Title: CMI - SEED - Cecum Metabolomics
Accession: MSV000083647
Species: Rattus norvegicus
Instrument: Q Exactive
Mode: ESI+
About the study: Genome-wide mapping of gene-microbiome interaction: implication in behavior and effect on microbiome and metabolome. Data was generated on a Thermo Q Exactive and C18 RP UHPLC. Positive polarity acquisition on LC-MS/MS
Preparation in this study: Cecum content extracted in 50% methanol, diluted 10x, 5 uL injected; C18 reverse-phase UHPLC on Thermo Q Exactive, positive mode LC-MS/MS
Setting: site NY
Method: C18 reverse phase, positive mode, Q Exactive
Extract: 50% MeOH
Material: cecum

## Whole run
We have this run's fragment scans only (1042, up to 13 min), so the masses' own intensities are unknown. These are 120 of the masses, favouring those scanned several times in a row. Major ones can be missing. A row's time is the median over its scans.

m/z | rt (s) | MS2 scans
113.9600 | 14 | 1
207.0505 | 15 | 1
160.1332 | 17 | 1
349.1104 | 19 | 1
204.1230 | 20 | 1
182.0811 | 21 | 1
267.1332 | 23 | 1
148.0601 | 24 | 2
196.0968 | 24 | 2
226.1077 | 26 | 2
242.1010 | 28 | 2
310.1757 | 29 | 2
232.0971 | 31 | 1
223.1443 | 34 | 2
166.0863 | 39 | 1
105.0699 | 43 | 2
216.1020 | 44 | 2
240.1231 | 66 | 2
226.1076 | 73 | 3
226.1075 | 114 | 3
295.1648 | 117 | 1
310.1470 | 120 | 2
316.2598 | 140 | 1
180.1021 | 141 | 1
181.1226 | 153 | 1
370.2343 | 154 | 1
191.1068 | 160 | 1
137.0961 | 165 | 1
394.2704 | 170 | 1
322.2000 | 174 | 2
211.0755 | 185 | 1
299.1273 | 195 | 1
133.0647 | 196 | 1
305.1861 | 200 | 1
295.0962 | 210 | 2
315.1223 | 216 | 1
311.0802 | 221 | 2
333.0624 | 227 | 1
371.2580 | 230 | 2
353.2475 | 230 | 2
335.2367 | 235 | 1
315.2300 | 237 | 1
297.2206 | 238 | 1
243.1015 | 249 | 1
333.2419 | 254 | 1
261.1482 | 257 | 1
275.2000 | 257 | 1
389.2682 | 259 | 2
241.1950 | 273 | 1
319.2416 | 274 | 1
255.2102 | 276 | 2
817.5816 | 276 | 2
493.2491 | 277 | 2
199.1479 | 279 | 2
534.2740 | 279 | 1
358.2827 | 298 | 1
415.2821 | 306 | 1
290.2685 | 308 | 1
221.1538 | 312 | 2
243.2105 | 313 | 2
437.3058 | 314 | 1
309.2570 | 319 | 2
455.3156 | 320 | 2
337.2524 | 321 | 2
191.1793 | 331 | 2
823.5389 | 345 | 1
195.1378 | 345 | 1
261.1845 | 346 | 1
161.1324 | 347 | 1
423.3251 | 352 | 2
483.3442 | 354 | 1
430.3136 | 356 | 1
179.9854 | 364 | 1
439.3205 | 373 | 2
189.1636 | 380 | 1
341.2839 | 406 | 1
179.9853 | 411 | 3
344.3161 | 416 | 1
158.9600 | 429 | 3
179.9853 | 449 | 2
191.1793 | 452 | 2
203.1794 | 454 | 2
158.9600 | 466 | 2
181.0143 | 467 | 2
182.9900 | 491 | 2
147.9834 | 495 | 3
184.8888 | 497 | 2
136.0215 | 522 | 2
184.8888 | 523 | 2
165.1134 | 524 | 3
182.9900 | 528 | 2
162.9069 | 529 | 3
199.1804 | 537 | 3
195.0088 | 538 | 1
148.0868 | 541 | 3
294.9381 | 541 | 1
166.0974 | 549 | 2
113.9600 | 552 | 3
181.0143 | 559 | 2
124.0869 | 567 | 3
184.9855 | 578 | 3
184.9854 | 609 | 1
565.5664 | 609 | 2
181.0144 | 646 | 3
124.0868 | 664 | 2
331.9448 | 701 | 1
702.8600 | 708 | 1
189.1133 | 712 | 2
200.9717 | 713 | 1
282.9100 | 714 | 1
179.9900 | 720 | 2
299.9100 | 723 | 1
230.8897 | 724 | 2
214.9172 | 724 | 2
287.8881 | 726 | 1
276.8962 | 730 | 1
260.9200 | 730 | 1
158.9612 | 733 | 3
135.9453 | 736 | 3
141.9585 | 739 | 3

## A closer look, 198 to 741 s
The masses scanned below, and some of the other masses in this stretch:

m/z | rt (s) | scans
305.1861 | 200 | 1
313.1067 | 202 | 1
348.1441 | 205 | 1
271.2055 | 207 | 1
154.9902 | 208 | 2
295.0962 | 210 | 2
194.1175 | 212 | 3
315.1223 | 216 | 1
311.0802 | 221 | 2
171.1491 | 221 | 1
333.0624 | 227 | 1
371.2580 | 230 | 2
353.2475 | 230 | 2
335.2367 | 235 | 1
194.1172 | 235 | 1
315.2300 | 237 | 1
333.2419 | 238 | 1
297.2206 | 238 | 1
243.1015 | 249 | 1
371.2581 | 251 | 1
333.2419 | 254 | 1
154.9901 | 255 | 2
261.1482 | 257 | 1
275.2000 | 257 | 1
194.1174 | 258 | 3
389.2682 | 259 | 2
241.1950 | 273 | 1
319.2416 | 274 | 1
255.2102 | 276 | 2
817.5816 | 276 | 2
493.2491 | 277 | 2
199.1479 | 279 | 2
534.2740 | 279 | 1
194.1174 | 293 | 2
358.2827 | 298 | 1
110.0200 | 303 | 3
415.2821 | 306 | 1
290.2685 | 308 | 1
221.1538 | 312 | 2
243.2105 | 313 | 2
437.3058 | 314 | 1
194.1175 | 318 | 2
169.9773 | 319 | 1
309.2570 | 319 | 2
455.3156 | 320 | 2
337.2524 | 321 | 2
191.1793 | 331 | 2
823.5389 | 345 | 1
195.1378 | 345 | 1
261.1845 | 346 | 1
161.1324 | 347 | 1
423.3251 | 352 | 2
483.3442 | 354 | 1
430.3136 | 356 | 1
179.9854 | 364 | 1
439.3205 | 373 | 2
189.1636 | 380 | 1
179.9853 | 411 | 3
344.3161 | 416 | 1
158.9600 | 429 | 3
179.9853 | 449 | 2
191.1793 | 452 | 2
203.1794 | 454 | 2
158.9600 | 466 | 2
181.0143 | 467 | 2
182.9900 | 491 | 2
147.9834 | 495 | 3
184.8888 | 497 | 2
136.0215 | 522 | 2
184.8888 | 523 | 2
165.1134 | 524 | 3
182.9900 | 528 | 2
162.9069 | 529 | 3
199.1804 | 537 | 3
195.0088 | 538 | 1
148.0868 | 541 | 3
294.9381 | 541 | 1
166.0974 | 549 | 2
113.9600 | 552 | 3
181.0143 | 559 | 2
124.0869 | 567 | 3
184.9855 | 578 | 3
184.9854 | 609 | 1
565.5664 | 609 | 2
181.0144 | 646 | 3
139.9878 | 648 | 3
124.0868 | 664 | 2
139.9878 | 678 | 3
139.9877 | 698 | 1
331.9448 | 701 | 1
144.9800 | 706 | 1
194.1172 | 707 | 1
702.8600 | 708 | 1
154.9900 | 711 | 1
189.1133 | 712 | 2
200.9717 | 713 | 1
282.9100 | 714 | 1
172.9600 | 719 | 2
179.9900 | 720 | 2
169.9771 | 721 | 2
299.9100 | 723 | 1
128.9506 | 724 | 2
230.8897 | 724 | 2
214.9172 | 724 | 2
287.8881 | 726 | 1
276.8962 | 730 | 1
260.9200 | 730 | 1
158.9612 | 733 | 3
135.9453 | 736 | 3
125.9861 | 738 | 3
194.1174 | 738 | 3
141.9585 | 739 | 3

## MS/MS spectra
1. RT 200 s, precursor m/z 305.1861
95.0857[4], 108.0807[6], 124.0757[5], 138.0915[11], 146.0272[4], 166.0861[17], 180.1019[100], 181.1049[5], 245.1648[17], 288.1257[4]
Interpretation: Composition C17H25N2O3+; not identified further.

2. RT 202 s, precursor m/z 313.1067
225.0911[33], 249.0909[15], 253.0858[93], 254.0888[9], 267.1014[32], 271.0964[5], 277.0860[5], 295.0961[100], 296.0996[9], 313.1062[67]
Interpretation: Assigned product ions: 295.0961 C18H15O4+, 271.0964 C16H15O4+, 267.1014 C17H15O3+, 253.0858 C16H13O3+, 249.0909 C17H13O2+, 225.0911 C15H13O2+. Ion C18H17O5+, likely [M+H]+ of C18H16O5; structure open.

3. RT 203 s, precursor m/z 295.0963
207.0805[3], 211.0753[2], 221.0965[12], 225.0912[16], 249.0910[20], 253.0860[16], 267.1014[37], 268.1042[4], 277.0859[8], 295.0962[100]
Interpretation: Composition C18H15O4+; not identified further.

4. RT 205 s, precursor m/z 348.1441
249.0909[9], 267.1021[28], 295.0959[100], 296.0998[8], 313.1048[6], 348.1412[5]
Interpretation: Ion C18H22NO6+, likely [M+NH4]+ of C18H18O6; structure open.

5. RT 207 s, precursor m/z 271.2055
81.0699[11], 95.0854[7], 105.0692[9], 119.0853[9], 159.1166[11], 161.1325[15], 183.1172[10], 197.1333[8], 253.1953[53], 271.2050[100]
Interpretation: Composition C19H27O+; not identified further.

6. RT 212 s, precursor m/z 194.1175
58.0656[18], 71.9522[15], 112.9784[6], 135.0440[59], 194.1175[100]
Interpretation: Neutral losses: C3H9N to 135.0440. Ion C11H16NO2+, likely [M]+ of C11H16NO2; structure open.
Chance of each structure for C11H16NO2 [M]+:
  (4-carboxyphenyl)methyl-trimethylazanium, C[N+](C)(C)Cc1ccc(C(=O)O)cc1, p=0.48
  (3-carboxyphenyl)methyl-trimethylazanium, C[N+](C)(C)Cc1cccc(C(=O)O)c1, p=0.03
  not listed, p=0.49

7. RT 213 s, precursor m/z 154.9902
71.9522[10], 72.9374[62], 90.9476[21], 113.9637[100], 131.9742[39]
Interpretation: Reads as inorganic or metal-containing ion.

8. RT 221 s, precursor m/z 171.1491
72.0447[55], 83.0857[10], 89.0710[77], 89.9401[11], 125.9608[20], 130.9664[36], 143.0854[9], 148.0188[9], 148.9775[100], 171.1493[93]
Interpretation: Peaks explained: 89.0710 C3H9N2O+, 83.0857 C6H11+, 72.0447 C3H6NO+. Best ion formula, uncertain: C9H19N2O+.

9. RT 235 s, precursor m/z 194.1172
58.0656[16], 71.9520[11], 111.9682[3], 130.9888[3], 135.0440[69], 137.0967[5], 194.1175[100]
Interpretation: Neutral losses: C3H9N to 135.0440. [M]+ of C11H16NO2; best candidate, uncertain: (4-carboxyphenyl)methyl-trimethylazanium, C[N+](C)(C)Cc1ccc(C(=O)O)cc1.
Chance of each structure for C11H16NO2 [M]+:
  (4-carboxyphenyl)methyl-trimethylazanium, C[N+](C)(C)Cc1ccc(C(=O)O)cc1, p=0.57
  (3-carboxyphenyl)methyl-trimethylazanium, C[N+](C)(C)Cc1cccc(C(=O)O)c1, p=0.06
  not listed, p=0.37

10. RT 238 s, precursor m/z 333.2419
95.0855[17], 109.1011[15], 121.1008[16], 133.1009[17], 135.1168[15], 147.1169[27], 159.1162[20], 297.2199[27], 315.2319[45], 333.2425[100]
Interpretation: Neutral losses: H2O to 315.2319, 2 H2O to 297.2199. Ion C21H33O3+, likely [M+H]+ of C21H32O3; structure open. Class: Steroids and steroid derivatives.

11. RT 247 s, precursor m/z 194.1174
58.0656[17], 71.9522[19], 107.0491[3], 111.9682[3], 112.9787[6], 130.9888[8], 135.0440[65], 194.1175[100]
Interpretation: Neutral losses: C3H9N to 135.0440. Ion C11H16NO2+, likely [M]+ of C11H16NO2; structure open.
Chance of each structure for C11H16NO2 [M]+:
  (4-carboxyphenyl)methyl-trimethylazanium, C[N+](C)(C)Cc1ccc(C(=O)O)cc1, p=0.48
  (3-carboxyphenyl)methyl-trimethylazanium, C[N+](C)(C)Cc1cccc(C(=O)O)c1, p=0.03
  not listed, p=0.49

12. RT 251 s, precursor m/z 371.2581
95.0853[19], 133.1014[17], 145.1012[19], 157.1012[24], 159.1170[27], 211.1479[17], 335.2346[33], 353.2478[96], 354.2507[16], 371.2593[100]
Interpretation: Neutral losses: H2O to 353.2478. Assigned product ions: 353.2478 C24H33O2+, 159.1170 C12H15+, 157.1012 C12H13+, 95.0853 C7H11+. Ion C24H35O3+, likely [M+H-2H2O]+ of C24H38O5; structure open. Class: Steroids and steroid derivatives.
Chance of each structure for C24H38O5 [M+H-2H2O]+:
  CC(CCC(=O)O)C1CCC2C3C(=CC(O)C12C)C1(C)CCC(O)CC1CC3O, p=0.12
  CC(CCC(=O)O)C1CCC2C3C(=O)C(O)C4CC(O)CCC4(C)C3CCC12C, p=0.10
  CC(CCC(=O)O)C1CCC2C3C(O)C=C4CC(O)CCC4(C)C3C(O)CC12C, p=0.03
  not listed, p=0.75

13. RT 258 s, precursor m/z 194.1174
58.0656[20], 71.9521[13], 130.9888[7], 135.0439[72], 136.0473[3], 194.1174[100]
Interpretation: Neutral losses: C3H9N to 135.0439. Ion C11H16NO2+, likely [M]+ of C11H16NO2; structure open.
Chance of each structure for C11H16NO2 [M]+:
  (4-carboxyphenyl)methyl-trimethylazanium, C[N+](C)(C)Cc1ccc(C(=O)O)cc1, p=0.48
  (3-carboxyphenyl)methyl-trimethylazanium, C[N+](C)(C)Cc1cccc(C(=O)O)c1, p=0.03
  not listed, p=0.49

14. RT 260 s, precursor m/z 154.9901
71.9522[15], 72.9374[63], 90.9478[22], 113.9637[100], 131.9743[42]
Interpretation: Reads as inorganic or metal-containing ion.

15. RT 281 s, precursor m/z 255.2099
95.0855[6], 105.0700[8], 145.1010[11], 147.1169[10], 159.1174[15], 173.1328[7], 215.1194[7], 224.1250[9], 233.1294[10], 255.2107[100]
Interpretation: Fragments: 173.1328 C13H17+, 159.1174 C12H15+, 147.1169 C11H15+, 145.1010 C11H13+, 105.0700 C8H9+, 95.0855 C7H11+. Best ion formula, uncertain: C19H27+.
Chance of each structure:
  CC12CCCC1C1=CC=C3C=CCCC3(C)C1CC2 as [M+H]+, p=0.13
  Androsterone, CC12CCC3C(CCC4CC(O)CCC43C)C1CCC2=O as [M+H-2H2O]+, p=0.04
  not listed, p=0.83

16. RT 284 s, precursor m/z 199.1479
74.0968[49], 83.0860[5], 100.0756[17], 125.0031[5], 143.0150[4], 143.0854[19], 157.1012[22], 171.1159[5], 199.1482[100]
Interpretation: Neutral losses: C2H4 to 171.1159, C3H6 to 157.1012, C4H8 to 143.0854. Composition C15H19+; not identified further.

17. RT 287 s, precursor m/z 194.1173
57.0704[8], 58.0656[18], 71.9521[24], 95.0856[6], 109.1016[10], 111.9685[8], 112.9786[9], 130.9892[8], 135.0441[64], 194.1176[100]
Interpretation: Neutral losses: C3H9N to 135.0441. Peaks explained: 135.0441 C8H7O2+, 109.1016 C8H13+, 95.0856 C7H11+, 58.0656 C3H8N+, 57.0704 C4H9+. Ion C11H16NO2+, likely [M]+ of C11H16NO2; structure open.
Chance of each structure for C11H16NO2 [M]+:
  (4-carboxyphenyl)methyl-trimethylazanium, C[N+](C)(C)Cc1ccc(C(=O)O)cc1, p=0.46
  not listed, p=0.54

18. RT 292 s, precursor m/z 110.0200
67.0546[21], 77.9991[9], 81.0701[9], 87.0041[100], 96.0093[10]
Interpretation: Reads as inorganic or metal-containing ion. A better scan would help confirm this.

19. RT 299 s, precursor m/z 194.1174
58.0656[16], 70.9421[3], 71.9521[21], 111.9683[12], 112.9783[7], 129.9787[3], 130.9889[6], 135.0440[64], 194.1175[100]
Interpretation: Neutral losses: C3H9N to 135.0440. Ion C11H16NO2+, likely [M]+ of C11H16NO2; structure open.
Chance of each structure for C11H16NO2 [M]+:
  (4-carboxyphenyl)methyl-trimethylazanium, C[N+](C)(C)Cc1ccc(C(=O)O)cc1, p=0.48
  (3-carboxyphenyl)methyl-trimethylazanium, C[N+](C)(C)Cc1cccc(C(=O)O)c1, p=0.03
  not listed, p=0.49

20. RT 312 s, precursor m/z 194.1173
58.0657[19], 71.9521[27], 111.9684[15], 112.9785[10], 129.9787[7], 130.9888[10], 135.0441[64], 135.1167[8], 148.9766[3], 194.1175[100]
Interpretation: Neutral losses: C3H9N to 135.0441. Assigned product ions: 135.0441 C8H7O2+, 58.0657 C3H8N+. Ion C11H16NO2+, likely [M]+ of C11H16NO2; structure open.
Chance of each structure for C11H16NO2 [M]+:
  (4-carboxyphenyl)methyl-trimethylazanium, C[N+](C)(C)Cc1ccc(C(=O)O)cc1, p=0.48
  (3-carboxyphenyl)methyl-trimethylazanium, C[N+](C)(C)Cc1cccc(C(=O)O)c1, p=0.03
  not listed, p=0.49

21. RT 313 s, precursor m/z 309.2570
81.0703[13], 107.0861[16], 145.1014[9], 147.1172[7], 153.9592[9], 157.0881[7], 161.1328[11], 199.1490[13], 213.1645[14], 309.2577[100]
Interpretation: Best ion formula, uncertain: C23H33+.

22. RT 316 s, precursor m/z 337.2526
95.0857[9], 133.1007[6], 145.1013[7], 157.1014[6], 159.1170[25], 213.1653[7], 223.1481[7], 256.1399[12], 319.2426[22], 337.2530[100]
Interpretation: Neutral losses: H2O to 319.2426. Best ion formula, uncertain: C24H33O+.

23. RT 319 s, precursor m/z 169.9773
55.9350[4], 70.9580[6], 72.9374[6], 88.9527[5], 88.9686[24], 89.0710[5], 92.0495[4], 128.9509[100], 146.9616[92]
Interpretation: Reads as inorganic or metal-containing ion.

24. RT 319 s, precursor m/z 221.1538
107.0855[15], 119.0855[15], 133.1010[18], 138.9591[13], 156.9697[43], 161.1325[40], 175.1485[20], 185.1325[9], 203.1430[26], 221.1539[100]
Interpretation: Neutral losses: H2O to 203.1430, 2 H2O to 185.1325, CH2O2 to 175.1485, C2H4O2 to 161.1325. Ion C14H21O2+, likely [M+H]+ of C14H20O2; structure open.
Chance of each structure for C14H20O2 [M+H]+:
  C=C1CCCC2(C)CC3OC(=O)CC3CC12, p=0.10
  not listed, p=0.90

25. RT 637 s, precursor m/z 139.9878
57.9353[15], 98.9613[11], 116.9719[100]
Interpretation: Reads as inorganic or metal-containing ion.

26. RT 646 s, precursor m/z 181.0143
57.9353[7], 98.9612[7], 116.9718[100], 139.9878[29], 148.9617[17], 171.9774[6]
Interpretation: Reads as inorganic or metal-containing ion.

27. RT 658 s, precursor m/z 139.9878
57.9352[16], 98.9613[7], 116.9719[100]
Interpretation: Reads as inorganic or metal-containing ion.

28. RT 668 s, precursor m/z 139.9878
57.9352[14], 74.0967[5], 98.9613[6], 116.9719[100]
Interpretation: Reads as inorganic or metal-containing ion. A better scan would help confirm this.

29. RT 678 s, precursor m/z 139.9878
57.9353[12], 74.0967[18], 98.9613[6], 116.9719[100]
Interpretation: Reads as inorganic or metal-containing ion.

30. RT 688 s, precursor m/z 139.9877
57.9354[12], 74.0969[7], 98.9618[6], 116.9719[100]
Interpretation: Reads as inorganic or metal-containing ion. A better scan would help confirm this.

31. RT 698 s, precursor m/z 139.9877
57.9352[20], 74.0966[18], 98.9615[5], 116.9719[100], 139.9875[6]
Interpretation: Reads as inorganic or metal-containing ion. A better scan would help confirm this.

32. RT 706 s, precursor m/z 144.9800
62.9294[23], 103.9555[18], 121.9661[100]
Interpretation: Reads as inorganic or metal-containing ion. A better scan would help confirm this.

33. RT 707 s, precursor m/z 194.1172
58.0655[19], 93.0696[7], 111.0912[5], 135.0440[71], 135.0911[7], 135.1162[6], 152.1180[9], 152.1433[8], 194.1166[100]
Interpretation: Neutral losses: C3H9N to 135.0440. [M]+ of C11H16NO2; best candidate, uncertain: (4-carboxyphenyl)methyl-trimethylazanium, C[N+](C)(C)Cc1ccc(C(=O)O)cc1.
Chance of each structure for C11H16NO2 [M]+:
  (4-carboxyphenyl)methyl-trimethylazanium, C[N+](C)(C)Cc1ccc(C(=O)O)cc1, p=0.53
  (3-carboxyphenyl)methyl-trimethylazanium, C[N+](C)(C)Cc1cccc(C(=O)O)c1, p=0.06
  not listed, p=0.41

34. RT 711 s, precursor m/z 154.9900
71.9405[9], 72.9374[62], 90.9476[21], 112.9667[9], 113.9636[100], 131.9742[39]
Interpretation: Reads as inorganic or metal-containing ion.

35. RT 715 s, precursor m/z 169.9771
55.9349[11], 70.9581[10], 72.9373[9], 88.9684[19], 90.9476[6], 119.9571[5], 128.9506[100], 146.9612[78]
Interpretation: Reads as inorganic or metal-containing ion.

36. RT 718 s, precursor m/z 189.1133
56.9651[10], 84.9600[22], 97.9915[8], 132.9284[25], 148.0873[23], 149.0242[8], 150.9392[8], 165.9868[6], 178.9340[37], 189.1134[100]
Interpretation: Best ion formula, uncertain: C10H13N4+. A better scan would help confirm this.

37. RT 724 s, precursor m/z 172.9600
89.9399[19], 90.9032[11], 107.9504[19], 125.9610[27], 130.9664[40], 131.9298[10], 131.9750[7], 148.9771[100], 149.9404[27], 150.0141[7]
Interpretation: Reads as inorganic or metal-containing ion.

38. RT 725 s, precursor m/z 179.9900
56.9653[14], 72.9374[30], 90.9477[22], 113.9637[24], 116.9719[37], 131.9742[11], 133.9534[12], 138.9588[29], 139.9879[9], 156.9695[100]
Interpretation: Reads as inorganic or metal-containing ion.

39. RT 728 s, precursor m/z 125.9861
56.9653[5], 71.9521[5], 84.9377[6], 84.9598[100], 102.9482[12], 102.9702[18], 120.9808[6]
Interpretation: Reads as inorganic or metal-containing ion.

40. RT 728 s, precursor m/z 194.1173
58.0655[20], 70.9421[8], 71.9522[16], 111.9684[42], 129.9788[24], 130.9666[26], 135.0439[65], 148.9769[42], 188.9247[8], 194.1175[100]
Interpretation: Neutral losses: C3H9N to 135.0439. Assigned ions: 135.0439 C8H7O2+, 58.0655 C3H8N+. Ion C11H16NO2+, likely [M]+ of C11H16NO2; structure open.

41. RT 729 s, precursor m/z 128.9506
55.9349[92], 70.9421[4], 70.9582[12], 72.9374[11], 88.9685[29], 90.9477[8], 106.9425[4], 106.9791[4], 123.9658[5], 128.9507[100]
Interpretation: Reads as inorganic or metal-containing ion.

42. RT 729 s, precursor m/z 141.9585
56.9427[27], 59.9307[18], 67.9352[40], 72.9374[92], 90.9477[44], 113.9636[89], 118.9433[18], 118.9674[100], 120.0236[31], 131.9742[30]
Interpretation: Reads as inorganic or metal-containing ion.

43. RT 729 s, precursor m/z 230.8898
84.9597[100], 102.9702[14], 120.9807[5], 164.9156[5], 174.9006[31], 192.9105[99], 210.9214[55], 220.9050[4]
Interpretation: Reads as inorganic or metal-containing ion.

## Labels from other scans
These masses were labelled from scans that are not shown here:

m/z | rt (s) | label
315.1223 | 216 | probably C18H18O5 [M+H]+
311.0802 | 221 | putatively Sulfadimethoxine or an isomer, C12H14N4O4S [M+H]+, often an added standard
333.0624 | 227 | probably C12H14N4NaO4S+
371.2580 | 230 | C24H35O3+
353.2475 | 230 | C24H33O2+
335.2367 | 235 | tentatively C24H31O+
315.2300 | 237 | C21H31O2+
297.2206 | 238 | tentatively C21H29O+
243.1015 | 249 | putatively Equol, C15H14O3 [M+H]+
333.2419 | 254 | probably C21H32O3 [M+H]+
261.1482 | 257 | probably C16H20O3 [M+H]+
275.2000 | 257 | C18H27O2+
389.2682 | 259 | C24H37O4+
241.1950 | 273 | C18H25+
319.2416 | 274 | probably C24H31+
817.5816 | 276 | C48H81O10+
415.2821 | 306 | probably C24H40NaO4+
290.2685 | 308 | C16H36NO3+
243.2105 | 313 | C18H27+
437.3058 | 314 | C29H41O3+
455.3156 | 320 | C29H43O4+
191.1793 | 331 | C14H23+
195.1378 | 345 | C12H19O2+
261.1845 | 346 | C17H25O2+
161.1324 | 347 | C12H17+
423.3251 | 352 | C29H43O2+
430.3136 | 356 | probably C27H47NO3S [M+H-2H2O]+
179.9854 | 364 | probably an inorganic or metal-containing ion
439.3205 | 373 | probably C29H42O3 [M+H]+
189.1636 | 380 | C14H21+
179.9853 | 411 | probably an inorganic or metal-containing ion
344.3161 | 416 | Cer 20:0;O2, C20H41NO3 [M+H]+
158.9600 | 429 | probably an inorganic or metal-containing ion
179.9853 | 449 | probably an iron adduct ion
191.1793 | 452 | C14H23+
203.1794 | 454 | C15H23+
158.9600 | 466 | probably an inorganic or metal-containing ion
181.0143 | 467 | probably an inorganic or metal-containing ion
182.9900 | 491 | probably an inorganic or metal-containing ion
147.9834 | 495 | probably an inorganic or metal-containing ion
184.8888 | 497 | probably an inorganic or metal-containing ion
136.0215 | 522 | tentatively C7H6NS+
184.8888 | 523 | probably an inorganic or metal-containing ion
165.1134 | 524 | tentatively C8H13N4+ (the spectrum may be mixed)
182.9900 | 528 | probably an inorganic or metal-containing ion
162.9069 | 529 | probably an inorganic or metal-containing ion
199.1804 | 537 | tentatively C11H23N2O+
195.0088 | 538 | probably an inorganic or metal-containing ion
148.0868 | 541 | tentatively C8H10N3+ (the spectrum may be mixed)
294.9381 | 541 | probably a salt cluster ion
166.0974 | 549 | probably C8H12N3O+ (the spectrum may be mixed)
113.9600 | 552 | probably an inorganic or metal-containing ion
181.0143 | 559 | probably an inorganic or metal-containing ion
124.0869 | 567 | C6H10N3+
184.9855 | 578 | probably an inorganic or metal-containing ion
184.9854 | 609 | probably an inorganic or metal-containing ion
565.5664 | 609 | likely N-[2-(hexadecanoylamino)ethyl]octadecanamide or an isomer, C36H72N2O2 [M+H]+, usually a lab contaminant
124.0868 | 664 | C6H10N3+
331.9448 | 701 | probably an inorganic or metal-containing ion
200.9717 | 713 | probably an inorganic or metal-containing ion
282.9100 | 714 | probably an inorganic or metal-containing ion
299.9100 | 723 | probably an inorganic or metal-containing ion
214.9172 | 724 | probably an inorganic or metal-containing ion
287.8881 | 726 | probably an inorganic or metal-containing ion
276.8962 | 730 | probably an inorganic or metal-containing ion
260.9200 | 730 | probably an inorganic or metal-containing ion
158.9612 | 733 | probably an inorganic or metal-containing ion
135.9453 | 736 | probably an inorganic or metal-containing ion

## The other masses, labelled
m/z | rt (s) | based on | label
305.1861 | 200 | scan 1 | C17H25N2O3+
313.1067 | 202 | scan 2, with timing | probably [M+H-H2O]+ of the molecule that gives 348.1441 (C18H18O6)
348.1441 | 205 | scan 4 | probably C18H18O6 [M+NH4]+
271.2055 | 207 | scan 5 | C19H27O+
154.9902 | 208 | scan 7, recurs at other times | probably an inorganic or metal-containing ion (perhaps background, or a peak's tail)
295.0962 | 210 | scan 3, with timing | probably [M+H-2H2O]+ of the molecule that gives 348.1441 (C18H18O6)
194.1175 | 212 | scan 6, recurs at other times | probably C11H16NO2 [M]+ (perhaps background, or a peak's tail)
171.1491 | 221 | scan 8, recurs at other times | tentatively C9H19N2O+ (perhaps background, or a peak's tail)
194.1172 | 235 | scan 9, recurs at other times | tentatively (4-carboxyphenyl)methyl-trimethylazanium, C11H16NO2 [M]+, usually a lab contaminant (perhaps background, or a peak's tail)
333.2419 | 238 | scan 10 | probably C21H32O3 [M+H]+
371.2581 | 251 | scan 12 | probably C24H38O5 [M+H-2H2O]+
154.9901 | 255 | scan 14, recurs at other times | probably an inorganic or metal-containing ion (perhaps background, or a peak's tail)
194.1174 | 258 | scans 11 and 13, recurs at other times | probably C11H16NO2 [M]+ (perhaps background, or a peak's tail)
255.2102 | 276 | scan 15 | tentatively C19H27+
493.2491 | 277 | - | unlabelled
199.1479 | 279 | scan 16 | probably C15H19+
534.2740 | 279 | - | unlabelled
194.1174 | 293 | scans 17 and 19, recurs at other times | probably C11H16NO2 [M]+ (perhaps background, or a peak's tail)
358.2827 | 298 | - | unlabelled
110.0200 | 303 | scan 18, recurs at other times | probably an inorganic or metal-containing ion (perhaps background, or a peak's tail)
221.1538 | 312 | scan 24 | probably C14H20O2 [M+H]+
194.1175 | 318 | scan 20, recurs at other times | probably C11H16NO2 [M]+ (perhaps background, or a peak's tail)
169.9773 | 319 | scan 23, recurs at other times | probably an inorganic or metal-containing ion (perhaps background, or a peak's tail)
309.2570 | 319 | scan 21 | tentatively C23H33+
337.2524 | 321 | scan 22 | tentatively C24H33O+
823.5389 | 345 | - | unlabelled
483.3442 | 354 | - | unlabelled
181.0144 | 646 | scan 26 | probably an inorganic or metal-containing ion
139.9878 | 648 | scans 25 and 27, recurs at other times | probably an inorganic or metal-containing ion (perhaps background, or a peak's tail)
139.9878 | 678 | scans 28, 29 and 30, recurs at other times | probably an inorganic or metal-containing ion (perhaps background, or a peak's tail)
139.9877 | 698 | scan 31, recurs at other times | probably an inorganic or metal-containing ion (perhaps background, or a peak's tail)
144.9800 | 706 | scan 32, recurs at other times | probably an inorganic or metal-containing ion (perhaps background, or a peak's tail)
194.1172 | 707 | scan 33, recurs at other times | tentatively (4-carboxyphenyl)methyl-trimethylazanium, C11H16NO2 [M]+, usually a lab contaminant (perhaps background, or a peak's tail)
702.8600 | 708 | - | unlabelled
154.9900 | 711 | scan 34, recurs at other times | probably an inorganic or metal-containing ion (perhaps background, or a peak's tail)
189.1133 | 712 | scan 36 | tentatively C10H13N4+
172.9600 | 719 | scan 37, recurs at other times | probably an inorganic or metal-containing ion (perhaps background, or a peak's tail)
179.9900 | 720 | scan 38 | probably an inorganic or metal-containing ion
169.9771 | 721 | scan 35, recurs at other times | probably an inorganic or metal-containing ion (perhaps background, or a peak's tail)
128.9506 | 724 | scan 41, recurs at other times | probably an inorganic or metal-containing ion (perhaps background, or a peak's tail)
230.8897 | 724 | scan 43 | probably an inorganic or metal-containing ion
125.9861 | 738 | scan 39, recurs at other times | probably an inorganic or metal-containing ion (perhaps background, or a peak's tail)
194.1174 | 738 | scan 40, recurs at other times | probably C11H16NO2 [M]+ (perhaps background, or a peak's tail)
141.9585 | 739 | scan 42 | probably an inorganic or metal-containing ion

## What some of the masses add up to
- At 205 s, 3 masses probably come from one molecule, C18H18O6: 348.1441 [M+NH4]+, 313.1067 [M+H-H2O]+ and 295.0962 [M+H-2H2O]+.